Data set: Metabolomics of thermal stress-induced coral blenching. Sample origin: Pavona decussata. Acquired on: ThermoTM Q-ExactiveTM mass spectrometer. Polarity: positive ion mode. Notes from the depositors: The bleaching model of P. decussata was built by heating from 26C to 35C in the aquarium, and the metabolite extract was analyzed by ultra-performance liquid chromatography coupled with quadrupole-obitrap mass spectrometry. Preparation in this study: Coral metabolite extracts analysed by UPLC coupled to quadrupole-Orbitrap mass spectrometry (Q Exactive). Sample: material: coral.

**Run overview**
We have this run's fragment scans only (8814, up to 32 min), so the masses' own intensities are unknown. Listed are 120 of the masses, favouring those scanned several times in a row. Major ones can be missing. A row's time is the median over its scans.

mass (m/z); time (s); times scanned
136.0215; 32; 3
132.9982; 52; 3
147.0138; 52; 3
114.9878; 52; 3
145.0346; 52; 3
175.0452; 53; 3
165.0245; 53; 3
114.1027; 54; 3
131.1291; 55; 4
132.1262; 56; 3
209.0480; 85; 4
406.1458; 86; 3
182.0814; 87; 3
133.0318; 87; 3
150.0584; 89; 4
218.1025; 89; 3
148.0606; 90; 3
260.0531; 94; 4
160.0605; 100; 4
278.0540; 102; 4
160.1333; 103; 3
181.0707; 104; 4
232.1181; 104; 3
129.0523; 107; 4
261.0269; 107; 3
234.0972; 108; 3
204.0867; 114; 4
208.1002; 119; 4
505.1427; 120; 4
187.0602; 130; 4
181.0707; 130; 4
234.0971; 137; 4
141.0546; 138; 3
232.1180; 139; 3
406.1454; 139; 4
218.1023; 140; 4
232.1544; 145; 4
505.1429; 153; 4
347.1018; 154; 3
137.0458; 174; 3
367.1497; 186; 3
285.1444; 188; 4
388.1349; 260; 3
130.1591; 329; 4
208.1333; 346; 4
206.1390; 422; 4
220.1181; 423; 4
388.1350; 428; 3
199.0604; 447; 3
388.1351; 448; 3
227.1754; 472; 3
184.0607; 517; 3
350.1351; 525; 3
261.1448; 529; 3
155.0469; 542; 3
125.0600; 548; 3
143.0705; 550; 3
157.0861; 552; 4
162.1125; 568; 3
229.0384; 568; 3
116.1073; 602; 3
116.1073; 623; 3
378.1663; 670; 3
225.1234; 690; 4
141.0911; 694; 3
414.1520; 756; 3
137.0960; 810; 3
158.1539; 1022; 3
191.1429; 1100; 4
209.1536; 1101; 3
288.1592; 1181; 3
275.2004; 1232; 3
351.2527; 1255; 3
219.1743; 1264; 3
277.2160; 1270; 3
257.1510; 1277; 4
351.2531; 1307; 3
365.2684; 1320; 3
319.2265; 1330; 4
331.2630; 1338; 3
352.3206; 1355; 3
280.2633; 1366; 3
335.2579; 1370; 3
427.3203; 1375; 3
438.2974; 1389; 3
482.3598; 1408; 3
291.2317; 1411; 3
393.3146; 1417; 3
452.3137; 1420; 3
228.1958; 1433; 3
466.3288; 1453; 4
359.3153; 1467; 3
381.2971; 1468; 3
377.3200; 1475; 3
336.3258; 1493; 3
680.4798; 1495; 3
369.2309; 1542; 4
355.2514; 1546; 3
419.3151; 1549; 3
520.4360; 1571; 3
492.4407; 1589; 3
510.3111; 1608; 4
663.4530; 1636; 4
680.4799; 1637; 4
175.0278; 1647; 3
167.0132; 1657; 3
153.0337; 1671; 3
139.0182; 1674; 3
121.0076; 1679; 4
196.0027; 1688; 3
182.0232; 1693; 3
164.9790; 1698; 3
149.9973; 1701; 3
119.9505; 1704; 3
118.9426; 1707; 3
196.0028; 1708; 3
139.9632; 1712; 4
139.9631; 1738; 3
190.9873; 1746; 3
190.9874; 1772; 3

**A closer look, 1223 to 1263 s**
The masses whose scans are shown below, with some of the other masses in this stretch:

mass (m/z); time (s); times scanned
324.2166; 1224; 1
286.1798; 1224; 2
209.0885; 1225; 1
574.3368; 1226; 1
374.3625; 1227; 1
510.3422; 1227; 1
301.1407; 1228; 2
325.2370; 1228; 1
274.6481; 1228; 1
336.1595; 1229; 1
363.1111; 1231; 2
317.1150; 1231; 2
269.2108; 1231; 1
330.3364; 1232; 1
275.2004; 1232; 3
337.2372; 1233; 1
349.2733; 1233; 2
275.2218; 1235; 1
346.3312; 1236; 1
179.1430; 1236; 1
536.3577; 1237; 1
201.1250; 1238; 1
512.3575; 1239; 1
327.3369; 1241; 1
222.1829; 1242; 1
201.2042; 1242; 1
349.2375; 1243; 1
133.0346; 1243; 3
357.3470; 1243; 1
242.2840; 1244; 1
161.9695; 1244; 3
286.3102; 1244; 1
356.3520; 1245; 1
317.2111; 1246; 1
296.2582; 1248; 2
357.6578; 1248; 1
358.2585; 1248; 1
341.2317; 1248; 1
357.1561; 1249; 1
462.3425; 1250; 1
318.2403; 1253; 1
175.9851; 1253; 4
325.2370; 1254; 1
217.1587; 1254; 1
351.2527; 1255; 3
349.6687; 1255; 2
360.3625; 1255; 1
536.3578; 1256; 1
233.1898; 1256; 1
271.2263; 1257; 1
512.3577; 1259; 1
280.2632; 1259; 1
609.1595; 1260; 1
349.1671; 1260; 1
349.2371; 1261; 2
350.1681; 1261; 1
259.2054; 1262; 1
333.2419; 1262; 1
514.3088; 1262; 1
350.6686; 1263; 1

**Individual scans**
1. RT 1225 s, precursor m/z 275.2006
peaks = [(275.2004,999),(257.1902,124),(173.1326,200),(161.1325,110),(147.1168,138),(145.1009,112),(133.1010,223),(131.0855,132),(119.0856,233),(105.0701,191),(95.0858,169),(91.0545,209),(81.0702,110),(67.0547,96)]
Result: Ion formula C18H27O2+; adduct and structure open. Likely class: Fatty Acyls.
Peak assignments: 275.2004: C18H27O2+ precursor; 257.1902: C18H25O+; 173.1326: C13H17+; 161.1325: C12H17+; 147.1168: C11H15+; 145.1009: C11H13+; 133.1010: C10H13+; 131.0855: C10H11+; 119.0856: C9H11+; 105.0701: C8H9+; 95.0858: C7H11+; 91.0545: C7H7+; 81.0702: C6H9+; 67.0547: C5H7+

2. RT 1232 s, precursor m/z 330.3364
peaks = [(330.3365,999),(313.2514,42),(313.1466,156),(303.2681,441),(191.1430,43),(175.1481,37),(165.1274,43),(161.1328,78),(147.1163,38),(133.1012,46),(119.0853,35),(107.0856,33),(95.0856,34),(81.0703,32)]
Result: Fragments with one fitting formula: 119.0853 C9H11+, 107.0856 C8H11+, 95.0856 C7H11+, 81.0703 C6H9+. No formula scored well. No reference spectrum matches.

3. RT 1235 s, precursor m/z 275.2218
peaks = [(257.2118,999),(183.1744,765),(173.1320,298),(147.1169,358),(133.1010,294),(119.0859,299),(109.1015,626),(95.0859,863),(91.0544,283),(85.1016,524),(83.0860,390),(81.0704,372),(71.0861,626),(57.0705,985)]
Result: Likely the lipid MG 12:0 (C15H30O4, [M+H]+).
Peak assignments: 257.2118: C15H29O3+; 183.1744: C12H23O+; 173.1320: C13H17+; 147.1169: C11H15+; 133.1010: C10H13+; 119.0859: C9H11+; 109.1015: C8H13+; 95.0859: C7H11+; 91.0544: C7H7+; 85.1016: C6H13+; 83.0860: C6H11+; 81.0704: C6H9+; 71.0861: C5H11+; 57.0705: C4H9+

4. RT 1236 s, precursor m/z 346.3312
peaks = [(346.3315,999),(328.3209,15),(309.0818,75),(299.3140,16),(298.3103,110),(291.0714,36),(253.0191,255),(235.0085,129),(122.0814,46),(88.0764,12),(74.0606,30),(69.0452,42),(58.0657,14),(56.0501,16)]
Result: Ion formula C20H44NO3+; adduct and structure open.

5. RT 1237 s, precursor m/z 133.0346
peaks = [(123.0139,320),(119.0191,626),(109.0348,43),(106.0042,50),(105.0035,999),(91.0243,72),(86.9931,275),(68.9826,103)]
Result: Reads as magnesium adduct ion (MgC3H9O4+).

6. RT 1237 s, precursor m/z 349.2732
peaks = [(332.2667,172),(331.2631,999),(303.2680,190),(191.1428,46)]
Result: C22H37O3+; most likely C22H36O3 as [M+H]+. No structure assigned.
Peak assignments: 331.2631: C22H35O2+; 303.2680: C21H35O+; 191.1428: C13H19O+

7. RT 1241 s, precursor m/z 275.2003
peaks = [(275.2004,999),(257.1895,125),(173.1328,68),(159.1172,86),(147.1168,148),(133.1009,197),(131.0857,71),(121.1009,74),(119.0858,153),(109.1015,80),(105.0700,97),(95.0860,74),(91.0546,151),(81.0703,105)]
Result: Ion formula C18H27O2+; adduct and structure open. Likely class: Fatty Acyls.
Peak assignments: 275.2004: C18H27O2+ precursor; 173.1328: C13H17+; 159.1172: C12H15+; 147.1168: C11H15+; 133.1009: C10H13+; 131.0857: C10H11+; 121.1009: C9H13+; 119.0858: C9H11+; 109.1015: C8H13+; 105.0700: C8H9+; 95.0860: C7H11+; 91.0546: C7H7+; 81.0703: C6H9+

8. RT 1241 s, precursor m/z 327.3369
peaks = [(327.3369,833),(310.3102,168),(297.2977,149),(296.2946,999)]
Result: C20H43N2O+; most likely C20H42N2O as [M+H]+. No structure assigned.
Candidates for C20H42N2O [M+H]+, with the chance of each: 0.29 N-[3-(methylamino)propyl]hexadecanamide, CCCCCCCCCCCCCCCC(=O)NCCCNC; 0.71 other
Peak assignments: 327.3369: C20H43N2O+ precursor; 310.3102: C20H40NO+; 296.2946: C19H38NO+

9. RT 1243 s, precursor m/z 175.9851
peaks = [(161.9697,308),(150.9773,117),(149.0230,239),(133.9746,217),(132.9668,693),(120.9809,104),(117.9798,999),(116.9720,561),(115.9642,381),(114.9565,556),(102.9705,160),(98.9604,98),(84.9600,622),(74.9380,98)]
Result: Likely inorganic or metal-containing ion.

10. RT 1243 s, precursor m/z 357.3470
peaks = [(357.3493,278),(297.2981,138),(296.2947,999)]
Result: C21H45N2O2+; most likely C21H44N2O2 as [M+H]+. No structure assigned.
Peak assignments: 357.3493: C21H45N2O2+ precursor; 296.2947: C19H38NO+

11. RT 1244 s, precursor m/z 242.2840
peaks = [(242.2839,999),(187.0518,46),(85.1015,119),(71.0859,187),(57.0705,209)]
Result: Ion formula C16H36N+; adduct and structure open. Likely class: Organonitrogen compounds.
Peak assignments: 242.2839: C16H36N+ precursor; 85.1015: C6H13+; 71.0859: C5H11+; 57.0705: C4H9+

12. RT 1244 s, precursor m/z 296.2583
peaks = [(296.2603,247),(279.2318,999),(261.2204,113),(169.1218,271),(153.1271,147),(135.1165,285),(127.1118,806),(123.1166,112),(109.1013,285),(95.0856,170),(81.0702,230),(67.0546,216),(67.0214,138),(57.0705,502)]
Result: Ion formula C18H34NO2+; adduct and structure open.
Peak assignments: 296.2603: C18H34NO2+ precursor; 279.2318: C18H31O2+; 169.1218: C10H17O2+; 153.1271: C10H17O+; 135.1165: C10H15+; 127.1118: C8H15O+; 123.1166: C9H15+; 109.1013: C8H13+; 95.0856: C7H11+; 81.0702: C6H9+; 67.0546: C5H7+; 57.0705: C4H9+

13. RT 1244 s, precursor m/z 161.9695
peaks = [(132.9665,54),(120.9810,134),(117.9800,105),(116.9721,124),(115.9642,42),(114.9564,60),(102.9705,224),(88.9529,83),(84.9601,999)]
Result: Likely inorganic or metal-containing ion.

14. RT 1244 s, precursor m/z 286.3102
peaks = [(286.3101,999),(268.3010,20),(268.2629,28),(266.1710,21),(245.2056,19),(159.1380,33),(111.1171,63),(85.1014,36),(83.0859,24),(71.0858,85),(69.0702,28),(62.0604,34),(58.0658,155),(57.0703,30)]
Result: C18H40NO+; most likely C18H39NO as [M+H]+. No structure assigned.
Peak assignments: 286.3101: C18H40NO+ precursor; 268.3010: C18H38N+; 111.1171: C8H15+; 85.1014: C6H13+; 83.0859: C6H11+; 71.0858: C5H11+; 69.0702: C5H9+; 62.0604: C2H8NO+; 58.0658: C3H8N+; 57.0703: C4H9+

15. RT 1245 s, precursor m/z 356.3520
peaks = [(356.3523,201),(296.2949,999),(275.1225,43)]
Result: Ion formula C22H46NO2+; adduct and structure open.
Peak assignments: 356.3523: C22H46NO2+ precursor; 296.2949: C19H38NO+

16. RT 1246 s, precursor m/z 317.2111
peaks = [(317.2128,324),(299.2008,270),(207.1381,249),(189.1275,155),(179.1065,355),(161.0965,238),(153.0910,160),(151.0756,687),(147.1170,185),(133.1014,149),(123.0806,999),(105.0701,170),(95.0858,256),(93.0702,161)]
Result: Ion formula C20H29O3+; adduct and structure open.
Peak assignments: 317.2128: C20H29O3+ precursor; 299.2008: C20H27O2+; 207.1381: C13H19O2+; 189.1275: C13H17O+; 179.1065: C11H15O2+; 161.0965: C11H13O+; 153.0910: C9H13O2+; 151.0756: C9H11O2+; 147.1170: C11H15+; 133.1014: C10H13+; 123.0806: C8H11O+; 105.0701: C8H9+; 95.0858: C7H11+; 93.0702: C7H9+

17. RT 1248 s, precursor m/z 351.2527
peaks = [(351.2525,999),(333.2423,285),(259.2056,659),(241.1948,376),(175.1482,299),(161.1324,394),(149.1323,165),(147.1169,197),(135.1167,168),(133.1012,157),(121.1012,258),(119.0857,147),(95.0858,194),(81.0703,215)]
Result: Ion formula C21H35O4+; adduct and structure open.
Peak assignments: 351.2525: C21H35O4+ precursor; 333.2423: C21H33O3+; 259.2056: C18H27O+; 241.1948: C18H25+; 175.1482: C13H19+; 161.1324: C12H17+; 149.1323: C11H17+; 147.1169: C11H15+; 135.1167: C10H15+; 133.1012: C10H13+; 121.1012: C9H13+; 119.0857: C9H11+; 95.0858: C7H11+; 81.0703: C6H9+

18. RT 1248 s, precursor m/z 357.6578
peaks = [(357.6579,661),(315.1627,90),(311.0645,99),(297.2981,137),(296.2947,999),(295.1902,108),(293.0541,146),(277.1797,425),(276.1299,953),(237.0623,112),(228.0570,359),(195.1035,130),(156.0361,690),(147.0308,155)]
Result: No formula scored well. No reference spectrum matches.

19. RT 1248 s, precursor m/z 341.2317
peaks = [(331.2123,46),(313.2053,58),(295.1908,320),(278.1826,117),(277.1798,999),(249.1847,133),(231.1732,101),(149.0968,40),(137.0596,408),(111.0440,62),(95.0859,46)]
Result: C19H33O5+; most likely C19H32O5 as [M+H]+. No structure assigned.
Candidates for C19H32O5 [M+H]+, with the chance of each: 0.26 COC(=O)CCCCCCCCCCC1(OC)OC(=O)C(C)=C1C; 0.03 CCOC(=O)CCCCCCCCCCC1(O)OC(=O)C(C)=C1C (in silico); 0.71 other
Peak assignments: 295.1908: C17H27O4+; 277.1798: C17H25O3+; 249.1847: C16H25O2+; 149.0968: C10H13O+; 137.0596: C8H9O2+; 111.0440: C6H7O2+; 95.0859: C7H11+

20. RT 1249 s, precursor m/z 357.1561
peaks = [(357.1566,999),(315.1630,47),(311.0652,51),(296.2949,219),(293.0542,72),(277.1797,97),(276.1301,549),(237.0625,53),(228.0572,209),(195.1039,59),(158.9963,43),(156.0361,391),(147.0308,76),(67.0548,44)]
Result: Losses from the precursor: C6H10O5 to 195.1039. Fragments with one fitting formula: 67.0548 C5H7+. No formula scored well. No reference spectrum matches.

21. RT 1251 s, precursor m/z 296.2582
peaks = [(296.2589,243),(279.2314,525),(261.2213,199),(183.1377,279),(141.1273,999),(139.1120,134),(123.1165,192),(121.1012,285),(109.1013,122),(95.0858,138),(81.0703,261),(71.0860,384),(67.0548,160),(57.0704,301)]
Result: Ion formula C18H34NO2+; adduct and structure open.
Peak assignments: 296.2589: C18H34NO2+ precursor; 279.2314: C18H31O2+; 261.2213: C18H29O+; 183.1377: C11H19O2+; 141.1273: C9H17O+; 139.1120: C9H15O+; 123.1165: C9H15+; 121.1012: C9H13+; 109.1013: C8H13+; 95.0858: C7H11+; 81.0703: C6H9+; 71.0860: C5H11+; 67.0548: C5H7+; 57.0704: C4H9+

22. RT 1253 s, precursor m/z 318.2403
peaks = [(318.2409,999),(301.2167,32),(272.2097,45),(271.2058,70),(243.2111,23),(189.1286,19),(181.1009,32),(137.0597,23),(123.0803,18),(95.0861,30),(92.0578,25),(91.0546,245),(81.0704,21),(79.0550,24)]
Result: Ion formula C18H33NNaO2+; adduct and structure open. Another ion of the same compound would help confirm this.
Peak assignments: 318.2409: C18H33NNaO2+ precursor; 243.2111: C18H27+; 137.0597: C8H9O2+; 123.0803: C8H11O+; 95.0861: C7H11+; 91.0546: C7H7+; 81.0704: C6H9+; 79.0550: C6H7+

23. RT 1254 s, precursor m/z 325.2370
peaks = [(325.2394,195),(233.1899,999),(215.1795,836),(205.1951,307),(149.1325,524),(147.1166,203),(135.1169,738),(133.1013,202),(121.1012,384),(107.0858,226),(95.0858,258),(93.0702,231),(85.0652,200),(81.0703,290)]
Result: Ion formula C19H33O4+; adduct and structure open.
Peak assignments: 325.2394: C19H33O4+ precursor; 233.1899: C16H25O+; 215.1795: C16H23+; 205.1951: C15H25+; 149.1325: C11H17+; 147.1166: C11H15+; 135.1169: C10H15+; 133.1013: C10H13+; 121.1012: C9H13+; 107.0858: C8H11+; 95.0858: C7H11+; 93.0702: C7H9+; 85.0652: C5H9O+; 81.0703: C6H9+

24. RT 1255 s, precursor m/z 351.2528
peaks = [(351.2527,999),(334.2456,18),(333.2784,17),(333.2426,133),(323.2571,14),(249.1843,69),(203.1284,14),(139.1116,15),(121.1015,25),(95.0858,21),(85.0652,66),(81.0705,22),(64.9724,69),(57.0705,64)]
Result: Ion formula C21H35O4+; adduct and structure open.
Peak assignments: 351.2527: C21H35O4+ precursor; 333.2426: C21H33O3+; 203.1284: C10H19O4+; 139.1116: C9H15O+; 121.1015: C9H13+; 95.0858: C7H11+; 85.0652: C5H9O+; 81.0705: C6H9+; 57.0705: C4H9+

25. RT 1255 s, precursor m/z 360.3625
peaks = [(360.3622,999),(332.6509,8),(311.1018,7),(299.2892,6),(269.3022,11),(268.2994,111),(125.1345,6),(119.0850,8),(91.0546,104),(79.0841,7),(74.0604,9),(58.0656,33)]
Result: Cetalkonium, CCCCCCCCCCCCCCCC[N+](C)(C)Cc1ccccc1 or a close isomer (C25H46N, [M]+). Likely class: Benzene and substituted derivatives.
Peak assignments: 360.3622: C25H46N+ precursor; 268.2994: C18H38N+; 119.0850: C9H11+; 91.0546: C7H7+; 58.0656: C3H8N+

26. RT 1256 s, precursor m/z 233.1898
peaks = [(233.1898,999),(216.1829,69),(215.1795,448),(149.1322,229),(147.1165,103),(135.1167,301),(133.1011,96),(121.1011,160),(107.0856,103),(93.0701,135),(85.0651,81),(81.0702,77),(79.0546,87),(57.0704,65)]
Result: Ion formula C16H25O+; adduct and structure open.
Peak assignments: 233.1898: C16H25O+ precursor; 215.1795: C16H23+; 149.1322: C11H17+; 147.1165: C11H15+; 135.1167: C10H15+; 133.1011: C10H13+; 121.1011: C9H13+; 107.0856: C8H11+; 93.0701: C7H9+; 85.0651: C5H9O+; 81.0702: C6H9+; 79.0546: C6H7+; 57.0704: C4H9+

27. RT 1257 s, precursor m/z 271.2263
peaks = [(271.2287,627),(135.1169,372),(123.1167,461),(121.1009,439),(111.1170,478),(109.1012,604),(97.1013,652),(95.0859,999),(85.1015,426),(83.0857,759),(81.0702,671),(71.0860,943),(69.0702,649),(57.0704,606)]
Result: C16H31O3+; most likely C16H30O3 as [M+H]+. No structure assigned.
Peak assignments: 271.2287: C16H31O3+ precursor; 135.1169: C10H15+; 123.1167: C9H15+; 121.1009: C9H13+; 111.1170: C8H15+; 109.1012: C8H13+; 97.1013: C7H13+; 95.0859: C7H11+; 85.1015: C6H13+; 83.0857: C6H11+; 81.0702: C6H9+; 71.0860: C5H11+; 69.0702: C5H9+; 57.0704: C4H9+

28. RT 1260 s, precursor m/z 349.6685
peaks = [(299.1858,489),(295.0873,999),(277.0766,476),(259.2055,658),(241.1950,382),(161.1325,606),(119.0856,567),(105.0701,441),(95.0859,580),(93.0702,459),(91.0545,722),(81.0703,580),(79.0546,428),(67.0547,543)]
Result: Fragments with one fitting formula: 119.0856 C9H11+, 105.0701 C8H9+, 95.0859 C7H11+, 93.0702 C7H9+, 91.0545 C7H7+, 81.0703 C6H9+, 79.0546 C6H7+, 67.0547 C5H7+. Possible markers: 91.0545 (benzyl or tropylium). No formula scored well. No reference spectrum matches.

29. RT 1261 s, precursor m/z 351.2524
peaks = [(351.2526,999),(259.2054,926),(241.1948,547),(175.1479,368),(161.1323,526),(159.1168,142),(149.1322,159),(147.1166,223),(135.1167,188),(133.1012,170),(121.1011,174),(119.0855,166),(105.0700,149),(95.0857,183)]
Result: Ion formula C21H35O4+; adduct and structure open.
Peak assignments: 351.2526: C21H35O4+ precursor; 259.2054: C18H27O+; 241.1948: C18H25+; 175.1479: C13H19+; 161.1323: C12H17+; 159.1168: C12H15+; 149.1322: C11H17+; 147.1166: C11H15+; 135.1167: C10H15+; 133.1012: C10H13+; 121.1011: C9H13+; 119.0855: C9H11+; 105.0700: C8H9+; 95.0857: C7H11+

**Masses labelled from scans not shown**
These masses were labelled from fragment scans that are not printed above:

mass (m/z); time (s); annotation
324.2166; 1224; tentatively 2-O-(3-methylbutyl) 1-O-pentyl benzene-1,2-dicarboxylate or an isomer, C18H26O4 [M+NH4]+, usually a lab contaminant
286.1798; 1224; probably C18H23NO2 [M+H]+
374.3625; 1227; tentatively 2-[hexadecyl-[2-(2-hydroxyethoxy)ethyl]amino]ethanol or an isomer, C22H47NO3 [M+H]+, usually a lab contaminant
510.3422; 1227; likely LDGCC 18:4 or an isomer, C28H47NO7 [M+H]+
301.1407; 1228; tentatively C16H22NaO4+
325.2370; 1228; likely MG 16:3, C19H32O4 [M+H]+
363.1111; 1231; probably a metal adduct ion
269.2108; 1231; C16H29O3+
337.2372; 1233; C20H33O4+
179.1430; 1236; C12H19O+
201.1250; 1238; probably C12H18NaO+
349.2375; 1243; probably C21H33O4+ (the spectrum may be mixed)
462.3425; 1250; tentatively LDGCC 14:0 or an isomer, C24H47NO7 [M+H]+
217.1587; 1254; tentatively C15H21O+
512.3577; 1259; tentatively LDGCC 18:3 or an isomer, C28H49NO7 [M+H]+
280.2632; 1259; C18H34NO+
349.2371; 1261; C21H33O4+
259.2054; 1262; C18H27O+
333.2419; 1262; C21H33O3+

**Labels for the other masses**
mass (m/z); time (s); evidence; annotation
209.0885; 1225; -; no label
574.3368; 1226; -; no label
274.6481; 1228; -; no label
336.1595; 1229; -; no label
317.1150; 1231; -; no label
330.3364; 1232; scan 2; no label
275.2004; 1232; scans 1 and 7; C18H27O2+
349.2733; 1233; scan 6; probably C22H36O3 [M+H]+
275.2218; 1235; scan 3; likely MG 12:0, C15H30O4 [M+H]+
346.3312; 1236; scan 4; probably C20H44NO3+
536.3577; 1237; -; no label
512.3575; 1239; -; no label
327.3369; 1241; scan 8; probably C20H42N2O [M+H]+
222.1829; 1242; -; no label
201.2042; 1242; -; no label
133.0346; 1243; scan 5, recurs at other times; probably a magnesium adduct ion (perhaps background, or a peak's tail)
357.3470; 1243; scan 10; probably C21H44N2O2 [M+H]+
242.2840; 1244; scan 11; C16H36N+
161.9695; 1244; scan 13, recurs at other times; probably an inorganic or metal-containing ion (perhaps background, or a peak's tail)
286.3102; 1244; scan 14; probably C18H39NO [M+H]+
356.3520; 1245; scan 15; C22H46NO2+
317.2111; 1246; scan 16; C20H29O3+
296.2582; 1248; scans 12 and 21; C18H34NO2+
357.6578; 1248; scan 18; no label
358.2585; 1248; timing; probably [M+NH4]+ of the molecule that gives 341.2317 (C19H32O5)
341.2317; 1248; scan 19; probably C19H32O5 [M+H]+
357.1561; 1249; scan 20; no label
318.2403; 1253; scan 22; probably C18H33NNaO2+
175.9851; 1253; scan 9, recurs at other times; probably an inorganic or metal-containing ion (perhaps background, or a peak's tail)
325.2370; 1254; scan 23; C19H33O4+
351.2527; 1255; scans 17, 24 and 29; C21H35O4+
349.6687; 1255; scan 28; no label
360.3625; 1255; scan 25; Cetalkonium or an isomer, C25H46N [M]+, usually a lab contaminant
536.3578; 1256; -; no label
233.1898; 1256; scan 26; C16H25O+
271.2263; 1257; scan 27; probably C16H30O3 [M+H]+
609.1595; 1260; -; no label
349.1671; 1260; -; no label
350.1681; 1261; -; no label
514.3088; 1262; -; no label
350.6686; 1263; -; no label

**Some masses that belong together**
- At 1248 s, 2 masses probably come from one molecule, C19H32O5: 341.2317 [M+H]+ and 358.2585 [M+NH4]+.